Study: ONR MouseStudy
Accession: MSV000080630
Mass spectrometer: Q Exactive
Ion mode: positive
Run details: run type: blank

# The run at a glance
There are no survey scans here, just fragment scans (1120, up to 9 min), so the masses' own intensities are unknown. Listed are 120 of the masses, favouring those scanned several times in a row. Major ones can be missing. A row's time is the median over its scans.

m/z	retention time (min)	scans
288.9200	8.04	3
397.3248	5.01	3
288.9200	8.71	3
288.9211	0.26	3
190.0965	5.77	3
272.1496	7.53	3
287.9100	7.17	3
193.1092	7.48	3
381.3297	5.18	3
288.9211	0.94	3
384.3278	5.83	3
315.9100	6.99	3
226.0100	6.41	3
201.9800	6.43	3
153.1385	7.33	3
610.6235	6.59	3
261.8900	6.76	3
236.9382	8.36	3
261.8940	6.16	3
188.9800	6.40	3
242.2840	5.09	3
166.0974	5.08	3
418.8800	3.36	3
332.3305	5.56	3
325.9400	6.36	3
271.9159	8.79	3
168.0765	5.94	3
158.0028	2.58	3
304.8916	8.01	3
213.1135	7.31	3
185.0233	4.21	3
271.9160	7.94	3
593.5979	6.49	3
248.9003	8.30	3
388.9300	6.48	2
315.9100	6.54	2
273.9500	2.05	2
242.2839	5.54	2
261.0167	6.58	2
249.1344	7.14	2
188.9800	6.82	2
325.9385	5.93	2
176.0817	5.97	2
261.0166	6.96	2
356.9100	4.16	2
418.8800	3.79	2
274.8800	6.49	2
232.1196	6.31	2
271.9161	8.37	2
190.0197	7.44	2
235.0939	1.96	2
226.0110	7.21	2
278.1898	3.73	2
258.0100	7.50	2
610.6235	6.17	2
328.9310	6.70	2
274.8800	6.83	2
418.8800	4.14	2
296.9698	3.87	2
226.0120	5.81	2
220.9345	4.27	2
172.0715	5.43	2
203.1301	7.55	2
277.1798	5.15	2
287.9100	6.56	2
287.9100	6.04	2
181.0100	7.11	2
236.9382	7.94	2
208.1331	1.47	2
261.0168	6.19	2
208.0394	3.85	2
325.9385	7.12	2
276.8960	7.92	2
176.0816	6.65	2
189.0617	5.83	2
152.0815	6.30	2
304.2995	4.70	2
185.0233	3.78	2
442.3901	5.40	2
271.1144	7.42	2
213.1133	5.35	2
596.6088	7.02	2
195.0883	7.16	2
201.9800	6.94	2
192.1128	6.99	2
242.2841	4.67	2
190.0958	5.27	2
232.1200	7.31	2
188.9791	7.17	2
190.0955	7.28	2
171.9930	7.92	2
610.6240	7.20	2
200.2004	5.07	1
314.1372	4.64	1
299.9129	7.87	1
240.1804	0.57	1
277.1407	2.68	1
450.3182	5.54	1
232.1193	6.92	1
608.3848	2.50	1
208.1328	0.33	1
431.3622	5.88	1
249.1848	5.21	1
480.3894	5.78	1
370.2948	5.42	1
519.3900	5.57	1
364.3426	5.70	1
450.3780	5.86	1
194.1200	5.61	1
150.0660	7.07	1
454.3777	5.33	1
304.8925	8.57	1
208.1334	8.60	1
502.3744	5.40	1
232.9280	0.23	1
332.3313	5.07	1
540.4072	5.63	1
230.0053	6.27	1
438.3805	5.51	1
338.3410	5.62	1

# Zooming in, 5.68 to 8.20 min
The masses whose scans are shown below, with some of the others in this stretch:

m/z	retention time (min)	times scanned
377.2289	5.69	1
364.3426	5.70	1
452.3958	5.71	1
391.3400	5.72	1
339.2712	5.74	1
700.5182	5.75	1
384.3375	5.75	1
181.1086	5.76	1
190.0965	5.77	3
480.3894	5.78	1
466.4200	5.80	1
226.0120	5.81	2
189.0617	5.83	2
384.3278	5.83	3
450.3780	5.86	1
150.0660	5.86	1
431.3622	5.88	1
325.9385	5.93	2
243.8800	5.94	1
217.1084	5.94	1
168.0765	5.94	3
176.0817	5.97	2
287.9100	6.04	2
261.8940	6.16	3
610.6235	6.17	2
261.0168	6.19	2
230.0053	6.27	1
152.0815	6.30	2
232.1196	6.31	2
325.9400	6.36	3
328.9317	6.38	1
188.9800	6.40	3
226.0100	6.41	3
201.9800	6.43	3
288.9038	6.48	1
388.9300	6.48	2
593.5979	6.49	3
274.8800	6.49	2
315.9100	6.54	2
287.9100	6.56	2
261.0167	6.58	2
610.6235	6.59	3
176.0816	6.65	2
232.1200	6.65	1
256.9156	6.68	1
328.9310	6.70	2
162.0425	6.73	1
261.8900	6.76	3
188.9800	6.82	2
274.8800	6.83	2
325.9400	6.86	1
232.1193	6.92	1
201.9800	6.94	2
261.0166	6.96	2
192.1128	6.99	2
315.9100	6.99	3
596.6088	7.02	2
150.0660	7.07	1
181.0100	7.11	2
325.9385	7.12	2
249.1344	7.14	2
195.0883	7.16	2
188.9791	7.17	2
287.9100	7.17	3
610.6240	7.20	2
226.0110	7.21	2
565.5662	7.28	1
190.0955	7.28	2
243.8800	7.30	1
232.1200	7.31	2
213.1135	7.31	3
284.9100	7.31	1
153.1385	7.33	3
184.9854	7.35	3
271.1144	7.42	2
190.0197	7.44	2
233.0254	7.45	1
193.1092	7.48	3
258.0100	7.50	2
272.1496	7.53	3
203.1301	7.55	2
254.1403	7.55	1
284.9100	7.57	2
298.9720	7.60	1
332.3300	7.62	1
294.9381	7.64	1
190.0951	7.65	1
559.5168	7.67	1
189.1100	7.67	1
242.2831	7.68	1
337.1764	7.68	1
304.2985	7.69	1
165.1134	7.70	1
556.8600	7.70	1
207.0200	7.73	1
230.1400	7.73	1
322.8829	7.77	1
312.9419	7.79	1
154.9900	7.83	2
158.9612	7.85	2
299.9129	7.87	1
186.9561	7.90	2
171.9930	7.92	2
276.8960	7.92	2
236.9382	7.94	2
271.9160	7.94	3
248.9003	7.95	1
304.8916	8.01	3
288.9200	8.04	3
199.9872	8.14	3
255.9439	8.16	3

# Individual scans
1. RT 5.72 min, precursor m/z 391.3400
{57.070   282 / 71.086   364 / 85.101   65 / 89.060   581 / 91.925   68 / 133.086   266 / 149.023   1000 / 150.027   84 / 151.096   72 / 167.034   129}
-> Ion formula probably C22H47O5+.
Peak formulas, by exact mass: 57.070 C4H9+; 71.086 C5H11+; 85.101 C6H13+; 151.096 C6H15O4+

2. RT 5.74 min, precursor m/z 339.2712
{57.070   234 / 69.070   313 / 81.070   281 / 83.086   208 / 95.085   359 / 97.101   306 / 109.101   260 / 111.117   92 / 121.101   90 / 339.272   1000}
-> Fragments with one fitting formula: 121.101 C9H13+, 111.117 C8H15+, 109.101 C8H13+, 97.101 C7H13+, 95.085 C7H11+, 83.086 C6H11+, 81.070 C6H9+, 69.070 C5H9+, 57.070 C4H9+.

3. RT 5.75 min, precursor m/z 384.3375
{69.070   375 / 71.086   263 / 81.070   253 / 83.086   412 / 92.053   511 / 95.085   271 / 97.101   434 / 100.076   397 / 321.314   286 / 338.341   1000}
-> Fragments with one fitting formula: 97.101 C7H13+, 95.085 C7H11+, 83.086 C6H11+, 81.070 C6H9+, 71.086 C5H11+, 69.070 C5H9+.

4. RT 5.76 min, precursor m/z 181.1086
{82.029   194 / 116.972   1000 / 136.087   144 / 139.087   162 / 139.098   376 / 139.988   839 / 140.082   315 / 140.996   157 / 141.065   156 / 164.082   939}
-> Composition C8H13N4O+; not identified further.
Peak formulas, by exact mass: 82.029 C4H4NO+ (C4H9N3 lost); 136.087 C7H10N3+ (CH3NO lost); 139.087 C7H11N2O+ (CH2N2 lost); 139.098 C6H11N4+ (C2H2O lost); 140.082 C6H10N3O+ (C2H3N lost); 164.082 C8H10N3O+ (NH3 lost)

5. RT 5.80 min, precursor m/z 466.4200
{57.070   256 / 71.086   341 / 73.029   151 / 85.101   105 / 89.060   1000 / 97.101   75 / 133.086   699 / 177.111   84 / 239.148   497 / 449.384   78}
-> Fragments with one fitting formula: 97.101 C7H13+, 89.060 C4H9O2+, 85.101 C6H13+, 73.029 C3H5O2+, 71.086 C5H11+, 57.070 C4H9+. Often a marker: 89.060 (polyethylene glycol unit); isomers are possible.

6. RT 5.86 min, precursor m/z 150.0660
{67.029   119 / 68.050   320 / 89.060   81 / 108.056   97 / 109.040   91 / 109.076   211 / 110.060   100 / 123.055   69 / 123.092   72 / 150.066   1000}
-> Ion formula probably C7H8N3O+.
Peak formulas, by exact mass: 67.029 C3H3N2+ (C4H5NO lost); 68.050 C4H6N+ (C3H2N2O lost); 108.056 C5H6N3+ (C2H2O lost); 109.040 C5H5N2O+ (C2H3N lost); 110.060 C6H8NO+ (CN2 lost); 123.055 C6H7N2O+ (HCN lost); 150.066 precursor

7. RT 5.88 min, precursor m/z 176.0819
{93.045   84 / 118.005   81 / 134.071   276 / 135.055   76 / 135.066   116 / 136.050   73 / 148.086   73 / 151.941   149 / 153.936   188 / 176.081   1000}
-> Ion formula probably C9H10N3O+.

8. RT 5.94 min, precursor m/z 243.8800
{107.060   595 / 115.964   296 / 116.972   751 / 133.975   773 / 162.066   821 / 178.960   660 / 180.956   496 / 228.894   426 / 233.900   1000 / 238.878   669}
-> Likely inorganic or metal-containing ion.

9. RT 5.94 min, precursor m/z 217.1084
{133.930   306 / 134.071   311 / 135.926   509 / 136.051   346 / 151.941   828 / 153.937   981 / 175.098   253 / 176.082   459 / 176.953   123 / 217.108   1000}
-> Ion formula probably C11H13N4O+. This spectrum alone may not be enough to confirm it.

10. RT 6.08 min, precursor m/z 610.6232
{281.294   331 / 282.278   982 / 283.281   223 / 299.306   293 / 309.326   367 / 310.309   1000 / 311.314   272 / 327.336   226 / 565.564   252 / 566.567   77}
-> Candidate ion formulas, none certain: C38H80N3O2+ 0.58. Assuming C38H80N3O2+: assigned product ions: 565.564 C36H73N2O2+, 327.336 C20H43N2O+, 310.309 C20H40NO+, 309.326 C20H41N2+, 299.306 C18H39N2O+, 282.278 C18H36NO+, 281.294 C18H37N2+. Neutral losses: C2H7N to 565.564.

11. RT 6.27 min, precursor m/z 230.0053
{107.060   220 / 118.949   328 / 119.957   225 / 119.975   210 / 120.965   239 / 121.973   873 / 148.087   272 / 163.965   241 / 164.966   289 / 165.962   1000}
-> Likely inorganic or metal-containing ion.

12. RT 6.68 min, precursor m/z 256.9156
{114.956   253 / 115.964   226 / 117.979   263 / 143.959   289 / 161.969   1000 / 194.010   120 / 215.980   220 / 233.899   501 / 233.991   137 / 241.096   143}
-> Likely inorganic or metal-containing ion.

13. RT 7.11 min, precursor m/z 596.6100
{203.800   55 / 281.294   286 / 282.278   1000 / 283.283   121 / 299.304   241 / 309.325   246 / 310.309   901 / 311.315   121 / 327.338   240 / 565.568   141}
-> [M+NH4]+ of C37H74N2O2; a weak lead is N-[2-(heptadecanoylamino)ethyl]octadecanamide, CCCCCCCCCCCCCCCCCC(=O)NCCNC(=O)CCCCCCCCCCCCCCCC or something close to it.
Peak formulas, by exact mass: 281.294 C18H37N2+; 282.278 C18H36NO+; 299.304 C18H39N2O+; 309.325 C20H41N2+; 310.309 C20H40NO+; 327.338 C20H43N2O+; 565.568 C36H73N2O2+ (CH5N lost)

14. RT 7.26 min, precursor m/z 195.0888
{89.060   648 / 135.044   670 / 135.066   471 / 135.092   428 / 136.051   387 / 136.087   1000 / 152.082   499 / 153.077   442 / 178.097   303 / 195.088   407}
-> Likely formula C8H10N4O2 ([M+H]+, ion C8H11N4O2+).
Peak formulas, by exact mass: 135.066 C6H7N4+ (C2H4O2 lost); 136.051 C6H6N3O+ (C2H5NO lost); 136.087 C7H10N3+ (CHNO2 lost); 152.082 C7H10N3O+ (HNCO lost); 153.077 C6H9N4O+ (C2H2O lost); 195.088 precursor
Possible structures for C8H10N4O2 [M+H]+ (probability): CC(=O)Nc1cc(NC(C)=O)ncn1, p=0.10; none of these, p=0.90

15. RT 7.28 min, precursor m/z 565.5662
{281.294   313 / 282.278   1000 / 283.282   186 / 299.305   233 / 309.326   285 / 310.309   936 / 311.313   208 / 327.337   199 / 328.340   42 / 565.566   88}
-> Likely N-[2-(hexadecanoylamino)ethyl]octadecanamide, CCCCCCCCCCCCCCCCCC(=O)NCCNC(=O)CCCCCCCCCCCCCCC or a close isomer (C36H72N2O2, [M+H]+).
Peak formulas, by exact mass: 281.294 C18H37N2+; 282.278 C18H36NO+; 299.305 C18H39N2O+; 309.326 C20H41N2+; 310.309 C20H40NO+; 327.337 C20H43N2O+; 565.566 precursor

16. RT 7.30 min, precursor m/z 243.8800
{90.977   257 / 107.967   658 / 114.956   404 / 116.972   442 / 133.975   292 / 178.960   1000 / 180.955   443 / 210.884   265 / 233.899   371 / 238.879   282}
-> Likely inorganic or metal-containing ion.

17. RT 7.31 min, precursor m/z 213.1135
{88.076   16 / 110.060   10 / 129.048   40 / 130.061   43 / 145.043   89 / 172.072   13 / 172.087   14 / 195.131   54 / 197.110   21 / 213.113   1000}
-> Unassigned.

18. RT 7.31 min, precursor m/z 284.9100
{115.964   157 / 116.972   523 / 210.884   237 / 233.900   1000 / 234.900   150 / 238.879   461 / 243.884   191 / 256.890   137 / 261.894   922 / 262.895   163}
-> Likely inorganic or metal-containing ion.

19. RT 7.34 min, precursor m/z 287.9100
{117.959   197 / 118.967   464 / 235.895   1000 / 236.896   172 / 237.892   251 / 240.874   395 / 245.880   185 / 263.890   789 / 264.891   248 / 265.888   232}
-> Likely inorganic or metal-containing ion.

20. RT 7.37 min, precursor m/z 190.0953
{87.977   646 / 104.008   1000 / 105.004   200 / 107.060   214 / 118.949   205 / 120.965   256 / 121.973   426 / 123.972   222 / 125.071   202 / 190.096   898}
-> Fragments with one fitting formula: 107.060 C6H7N2+.

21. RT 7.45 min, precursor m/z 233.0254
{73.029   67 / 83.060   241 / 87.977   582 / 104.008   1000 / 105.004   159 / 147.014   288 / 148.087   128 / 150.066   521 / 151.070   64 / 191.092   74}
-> Fragments with one fitting formula: 73.029 C3H5O2+.

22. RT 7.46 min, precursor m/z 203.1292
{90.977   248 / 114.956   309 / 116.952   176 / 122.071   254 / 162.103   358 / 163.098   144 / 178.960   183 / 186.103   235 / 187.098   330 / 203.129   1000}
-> Composition C11H15N4+; not identified further. This scan alone may not settle the call.
Peak formulas, by exact mass: 122.071 C6H8N3+ (C5H7N lost); 162.103 C9H12N3+ (C2H3N lost); 163.098 C8H11N4+ (C3H4 lost); 186.103 C11H12N3+ (NH3 lost); 187.098 C10H11N4+ (CH4 lost); 203.129 precursor

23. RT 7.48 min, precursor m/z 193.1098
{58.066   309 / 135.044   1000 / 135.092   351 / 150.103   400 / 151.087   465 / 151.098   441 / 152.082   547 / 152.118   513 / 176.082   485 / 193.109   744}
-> Ion formula probably C9H13N4O+. Another ion of the same compound would help confirm this.
Peak formulas, by exact mass: 58.066 C3H8N+; 135.092 C8H11N2+ (CH2N2O lost); 150.103 C8H12N3+ (HNCO lost); 151.087 C8H11N2O+ (CH2N2 lost); 151.098 C7H11N4+ (C2H2O lost); 152.082 C7H10N3O+ (C2H3N lost); 176.082 C9H10N3O+ (NH3 lost); 193.109 precursor

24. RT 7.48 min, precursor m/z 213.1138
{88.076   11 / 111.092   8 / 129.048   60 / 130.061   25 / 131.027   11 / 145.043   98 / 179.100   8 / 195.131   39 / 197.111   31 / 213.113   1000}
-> Fragments with one fitting formula: 111.092 C6H11N2+.

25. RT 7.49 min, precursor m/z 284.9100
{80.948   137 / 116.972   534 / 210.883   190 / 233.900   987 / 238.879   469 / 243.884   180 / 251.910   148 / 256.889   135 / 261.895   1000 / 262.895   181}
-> Likely inorganic or metal-containing ion.

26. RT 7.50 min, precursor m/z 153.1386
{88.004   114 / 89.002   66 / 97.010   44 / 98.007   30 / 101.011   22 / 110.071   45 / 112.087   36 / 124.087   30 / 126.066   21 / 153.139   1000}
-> Ion formula probably C9H17N2+. This spectrum alone may not be enough to confirm it.

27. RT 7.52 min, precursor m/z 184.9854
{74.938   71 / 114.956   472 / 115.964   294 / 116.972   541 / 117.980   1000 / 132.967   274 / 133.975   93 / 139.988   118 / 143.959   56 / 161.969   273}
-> Likely inorganic or metal-containing ion.

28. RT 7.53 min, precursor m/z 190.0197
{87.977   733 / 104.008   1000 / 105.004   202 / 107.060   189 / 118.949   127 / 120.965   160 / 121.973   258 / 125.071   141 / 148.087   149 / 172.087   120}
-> Unassigned.

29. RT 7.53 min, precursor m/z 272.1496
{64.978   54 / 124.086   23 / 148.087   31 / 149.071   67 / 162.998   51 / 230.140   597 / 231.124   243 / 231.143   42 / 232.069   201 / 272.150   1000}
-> Ion formula probably C14H18N5O+. Another ion of the same compound would help confirm this.
Peak formulas, by exact mass: 148.087 C8H10N3+; 149.071 C8H9N2O+; 230.140 C12H16N5+ (C2H2O lost); 231.124 C12H15N4O+ (C2H3N lost); 272.150 precursor

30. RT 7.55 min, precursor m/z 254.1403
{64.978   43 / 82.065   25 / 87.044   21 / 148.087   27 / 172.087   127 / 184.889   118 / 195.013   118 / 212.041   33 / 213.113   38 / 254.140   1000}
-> Ion formula probably C14H16N5+. This spectrum alone may not be enough to confirm it.

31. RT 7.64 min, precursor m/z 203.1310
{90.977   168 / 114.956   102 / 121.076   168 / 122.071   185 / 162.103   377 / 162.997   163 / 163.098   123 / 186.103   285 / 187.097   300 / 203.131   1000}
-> Unassigned.

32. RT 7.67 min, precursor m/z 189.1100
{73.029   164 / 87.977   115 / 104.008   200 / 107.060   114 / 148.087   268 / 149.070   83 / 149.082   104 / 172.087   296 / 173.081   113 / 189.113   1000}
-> Fragments with one fitting formula: 107.060 C6H7N2+.

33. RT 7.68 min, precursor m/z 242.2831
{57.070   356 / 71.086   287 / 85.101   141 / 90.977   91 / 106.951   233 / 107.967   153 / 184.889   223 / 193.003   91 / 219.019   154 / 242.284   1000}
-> Composition C16H36N+; not identified further.

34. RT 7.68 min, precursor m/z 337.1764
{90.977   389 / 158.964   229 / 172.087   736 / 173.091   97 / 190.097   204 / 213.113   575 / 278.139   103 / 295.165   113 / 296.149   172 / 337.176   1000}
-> Likely formula C18H20N6O ([M+H]+, ion C18H21N6O+).
Peak formulas, by exact mass: 172.087 C10H10N3+; 190.097 C10H12N3O+; 213.113 C12H13N4+; 278.139 C16H16N5+ (C2H5NO lost); 295.165 C16H19N6+ (C2H2O lost); 296.149 C16H18N5O+ (C2H3N lost); 337.176 precursor

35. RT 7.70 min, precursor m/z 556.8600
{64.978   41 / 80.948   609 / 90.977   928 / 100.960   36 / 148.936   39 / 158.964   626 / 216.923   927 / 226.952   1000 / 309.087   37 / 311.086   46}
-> Likely inorganic or metal-containing ion.

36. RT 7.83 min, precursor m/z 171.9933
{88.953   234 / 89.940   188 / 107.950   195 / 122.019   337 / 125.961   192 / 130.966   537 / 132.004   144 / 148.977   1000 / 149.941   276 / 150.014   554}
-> Likely inorganic or metal-containing ion.

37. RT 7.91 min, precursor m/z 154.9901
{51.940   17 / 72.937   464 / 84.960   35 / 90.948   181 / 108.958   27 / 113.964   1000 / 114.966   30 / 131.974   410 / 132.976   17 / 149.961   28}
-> Likely inorganic or metal-containing ion.

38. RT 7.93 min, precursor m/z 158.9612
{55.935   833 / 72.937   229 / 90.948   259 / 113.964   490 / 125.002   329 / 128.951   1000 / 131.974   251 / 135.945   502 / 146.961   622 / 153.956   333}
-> Likely inorganic or metal-containing ion.

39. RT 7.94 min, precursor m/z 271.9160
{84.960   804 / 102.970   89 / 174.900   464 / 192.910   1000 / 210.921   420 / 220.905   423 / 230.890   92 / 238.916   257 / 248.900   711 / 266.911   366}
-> Likely inorganic or metal-containing ion.

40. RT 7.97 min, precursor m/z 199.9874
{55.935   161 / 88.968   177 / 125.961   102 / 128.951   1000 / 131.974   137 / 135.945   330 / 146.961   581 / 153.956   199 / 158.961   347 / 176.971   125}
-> Likely inorganic or metal-containing ion.

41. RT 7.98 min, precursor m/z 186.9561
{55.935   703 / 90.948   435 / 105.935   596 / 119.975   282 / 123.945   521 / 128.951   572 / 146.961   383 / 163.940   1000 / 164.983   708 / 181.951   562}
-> Likely inorganic or metal-containing ion.

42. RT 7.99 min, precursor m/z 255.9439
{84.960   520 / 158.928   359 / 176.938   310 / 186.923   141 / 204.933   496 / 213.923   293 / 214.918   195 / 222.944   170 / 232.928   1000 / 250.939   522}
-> Likely inorganic or metal-containing ion.

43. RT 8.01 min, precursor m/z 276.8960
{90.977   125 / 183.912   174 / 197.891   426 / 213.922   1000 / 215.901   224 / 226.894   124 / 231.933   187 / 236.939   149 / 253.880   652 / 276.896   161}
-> Likely inorganic or metal-containing ion.

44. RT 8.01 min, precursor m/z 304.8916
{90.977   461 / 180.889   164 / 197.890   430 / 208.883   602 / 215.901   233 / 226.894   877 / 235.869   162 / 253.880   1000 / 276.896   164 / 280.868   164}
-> Likely inorganic or metal-containing ion.

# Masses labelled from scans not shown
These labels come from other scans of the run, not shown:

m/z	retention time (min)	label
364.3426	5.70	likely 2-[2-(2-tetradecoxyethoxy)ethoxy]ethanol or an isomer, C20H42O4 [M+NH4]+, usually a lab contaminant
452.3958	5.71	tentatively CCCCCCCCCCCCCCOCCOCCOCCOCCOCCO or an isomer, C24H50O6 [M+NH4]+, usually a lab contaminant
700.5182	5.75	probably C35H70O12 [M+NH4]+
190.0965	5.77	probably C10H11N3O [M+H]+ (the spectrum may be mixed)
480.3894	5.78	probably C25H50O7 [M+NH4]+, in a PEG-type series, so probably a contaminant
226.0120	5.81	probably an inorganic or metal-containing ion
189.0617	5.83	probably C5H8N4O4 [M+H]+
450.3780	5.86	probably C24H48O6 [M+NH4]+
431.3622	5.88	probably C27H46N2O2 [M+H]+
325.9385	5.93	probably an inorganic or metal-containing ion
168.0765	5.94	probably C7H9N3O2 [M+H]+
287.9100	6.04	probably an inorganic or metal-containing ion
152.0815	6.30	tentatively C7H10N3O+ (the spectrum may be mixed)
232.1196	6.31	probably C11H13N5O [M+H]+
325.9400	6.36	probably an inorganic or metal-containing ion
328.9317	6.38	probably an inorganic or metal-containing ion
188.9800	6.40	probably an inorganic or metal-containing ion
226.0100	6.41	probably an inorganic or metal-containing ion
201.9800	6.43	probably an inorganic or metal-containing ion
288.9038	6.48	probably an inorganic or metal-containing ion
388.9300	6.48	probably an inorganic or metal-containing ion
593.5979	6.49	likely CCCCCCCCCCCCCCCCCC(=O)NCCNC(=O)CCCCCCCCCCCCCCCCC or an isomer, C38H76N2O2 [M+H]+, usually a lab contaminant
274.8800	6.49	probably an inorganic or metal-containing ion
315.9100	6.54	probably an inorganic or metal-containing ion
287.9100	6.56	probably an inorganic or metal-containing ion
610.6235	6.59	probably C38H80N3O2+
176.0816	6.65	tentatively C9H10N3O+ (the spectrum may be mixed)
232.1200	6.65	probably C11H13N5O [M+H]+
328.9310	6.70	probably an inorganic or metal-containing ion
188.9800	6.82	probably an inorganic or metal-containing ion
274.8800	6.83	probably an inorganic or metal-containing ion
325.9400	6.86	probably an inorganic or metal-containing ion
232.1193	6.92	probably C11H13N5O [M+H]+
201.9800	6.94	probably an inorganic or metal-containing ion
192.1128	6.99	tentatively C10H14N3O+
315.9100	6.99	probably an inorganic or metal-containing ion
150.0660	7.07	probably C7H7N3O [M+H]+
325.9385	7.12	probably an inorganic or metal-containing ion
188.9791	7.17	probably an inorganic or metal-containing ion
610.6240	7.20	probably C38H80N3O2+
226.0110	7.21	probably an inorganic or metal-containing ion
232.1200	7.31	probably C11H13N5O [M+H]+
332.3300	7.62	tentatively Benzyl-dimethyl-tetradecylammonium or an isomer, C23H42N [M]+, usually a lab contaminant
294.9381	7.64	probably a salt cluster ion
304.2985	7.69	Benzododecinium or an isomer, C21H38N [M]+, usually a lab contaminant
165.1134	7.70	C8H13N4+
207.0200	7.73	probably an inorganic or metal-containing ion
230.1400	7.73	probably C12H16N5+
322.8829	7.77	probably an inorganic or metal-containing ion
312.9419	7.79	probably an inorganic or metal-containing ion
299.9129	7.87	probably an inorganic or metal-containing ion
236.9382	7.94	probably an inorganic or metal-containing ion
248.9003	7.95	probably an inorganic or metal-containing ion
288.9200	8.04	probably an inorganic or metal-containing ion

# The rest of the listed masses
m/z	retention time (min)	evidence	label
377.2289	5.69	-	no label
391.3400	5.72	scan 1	tentatively C22H47O5+
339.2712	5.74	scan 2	no label
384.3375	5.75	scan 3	no label
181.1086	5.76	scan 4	C8H13N4O+
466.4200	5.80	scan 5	no label
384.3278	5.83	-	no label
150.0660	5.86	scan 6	tentatively C7H8N3O+
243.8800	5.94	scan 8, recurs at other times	probably an inorganic or metal-containing ion (perhaps background, or a peak's tail)
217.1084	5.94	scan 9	tentatively C11H13N4O+
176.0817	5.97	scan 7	tentatively C9H10N3O+
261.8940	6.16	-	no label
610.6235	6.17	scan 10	no label
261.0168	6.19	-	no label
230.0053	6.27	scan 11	probably an inorganic or metal-containing ion
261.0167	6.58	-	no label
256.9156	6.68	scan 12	probably an inorganic or metal-containing ion
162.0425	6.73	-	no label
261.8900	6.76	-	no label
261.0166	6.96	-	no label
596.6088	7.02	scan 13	tentatively N-[2-(heptadecanoylamino)ethyl]octadecanamide or an isomer, C37H74N2O2 [M+NH4]+, usually a lab contaminant
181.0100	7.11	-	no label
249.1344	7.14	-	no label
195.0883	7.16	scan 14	probably C8H10N4O2 [M+H]+
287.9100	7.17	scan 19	probably an inorganic or metal-containing ion
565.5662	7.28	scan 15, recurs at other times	likely N-[2-(hexadecanoylamino)ethyl]octadecanamide or an isomer, C36H72N2O2 [M+H]+, usually a lab contaminant (perhaps background, or a peak's tail)
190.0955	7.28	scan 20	no label
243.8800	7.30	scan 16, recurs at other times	probably an inorganic or metal-containing ion (perhaps background, or a peak's tail)
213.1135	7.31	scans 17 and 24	no label
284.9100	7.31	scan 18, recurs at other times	probably an inorganic or metal-containing ion (perhaps background, or a peak's tail)
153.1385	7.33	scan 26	tentatively C9H17N2+
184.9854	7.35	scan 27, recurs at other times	probably an inorganic or metal-containing ion (perhaps background, or a peak's tail)
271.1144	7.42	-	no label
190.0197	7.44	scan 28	no label
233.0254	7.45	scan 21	no label
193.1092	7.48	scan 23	tentatively C9H13N4O+
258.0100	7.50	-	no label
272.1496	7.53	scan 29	tentatively C14H18N5O+
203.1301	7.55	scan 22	probably C11H15N4+
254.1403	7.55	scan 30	tentatively C14H16N5+
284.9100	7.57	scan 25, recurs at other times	probably an inorganic or metal-containing ion (perhaps background, or a peak's tail)
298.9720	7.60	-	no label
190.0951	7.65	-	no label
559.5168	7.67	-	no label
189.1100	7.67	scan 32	no label
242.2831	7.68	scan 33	probably C16H36N+
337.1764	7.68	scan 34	probably C18H20N6O [M+H]+
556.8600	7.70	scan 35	probably an inorganic or metal-containing ion
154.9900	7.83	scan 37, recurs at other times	probably an inorganic or metal-containing ion (perhaps background, or a peak's tail)
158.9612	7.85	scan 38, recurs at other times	probably an inorganic or metal-containing ion (perhaps background, or a peak's tail)
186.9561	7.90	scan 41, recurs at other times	probably an inorganic or metal-containing ion (perhaps background, or a peak's tail)
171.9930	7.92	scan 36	probably an inorganic or metal-containing ion
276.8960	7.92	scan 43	probably an inorganic or metal-containing ion
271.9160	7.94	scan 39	probably an inorganic or metal-containing ion
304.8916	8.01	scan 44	probably an inorganic or metal-containing ion
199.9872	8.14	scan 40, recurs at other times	probably an inorganic or metal-containing ion (perhaps background, or a peak's tail)
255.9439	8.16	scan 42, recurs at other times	probably an inorganic or metal-containing ion (perhaps background, or a peak's tail)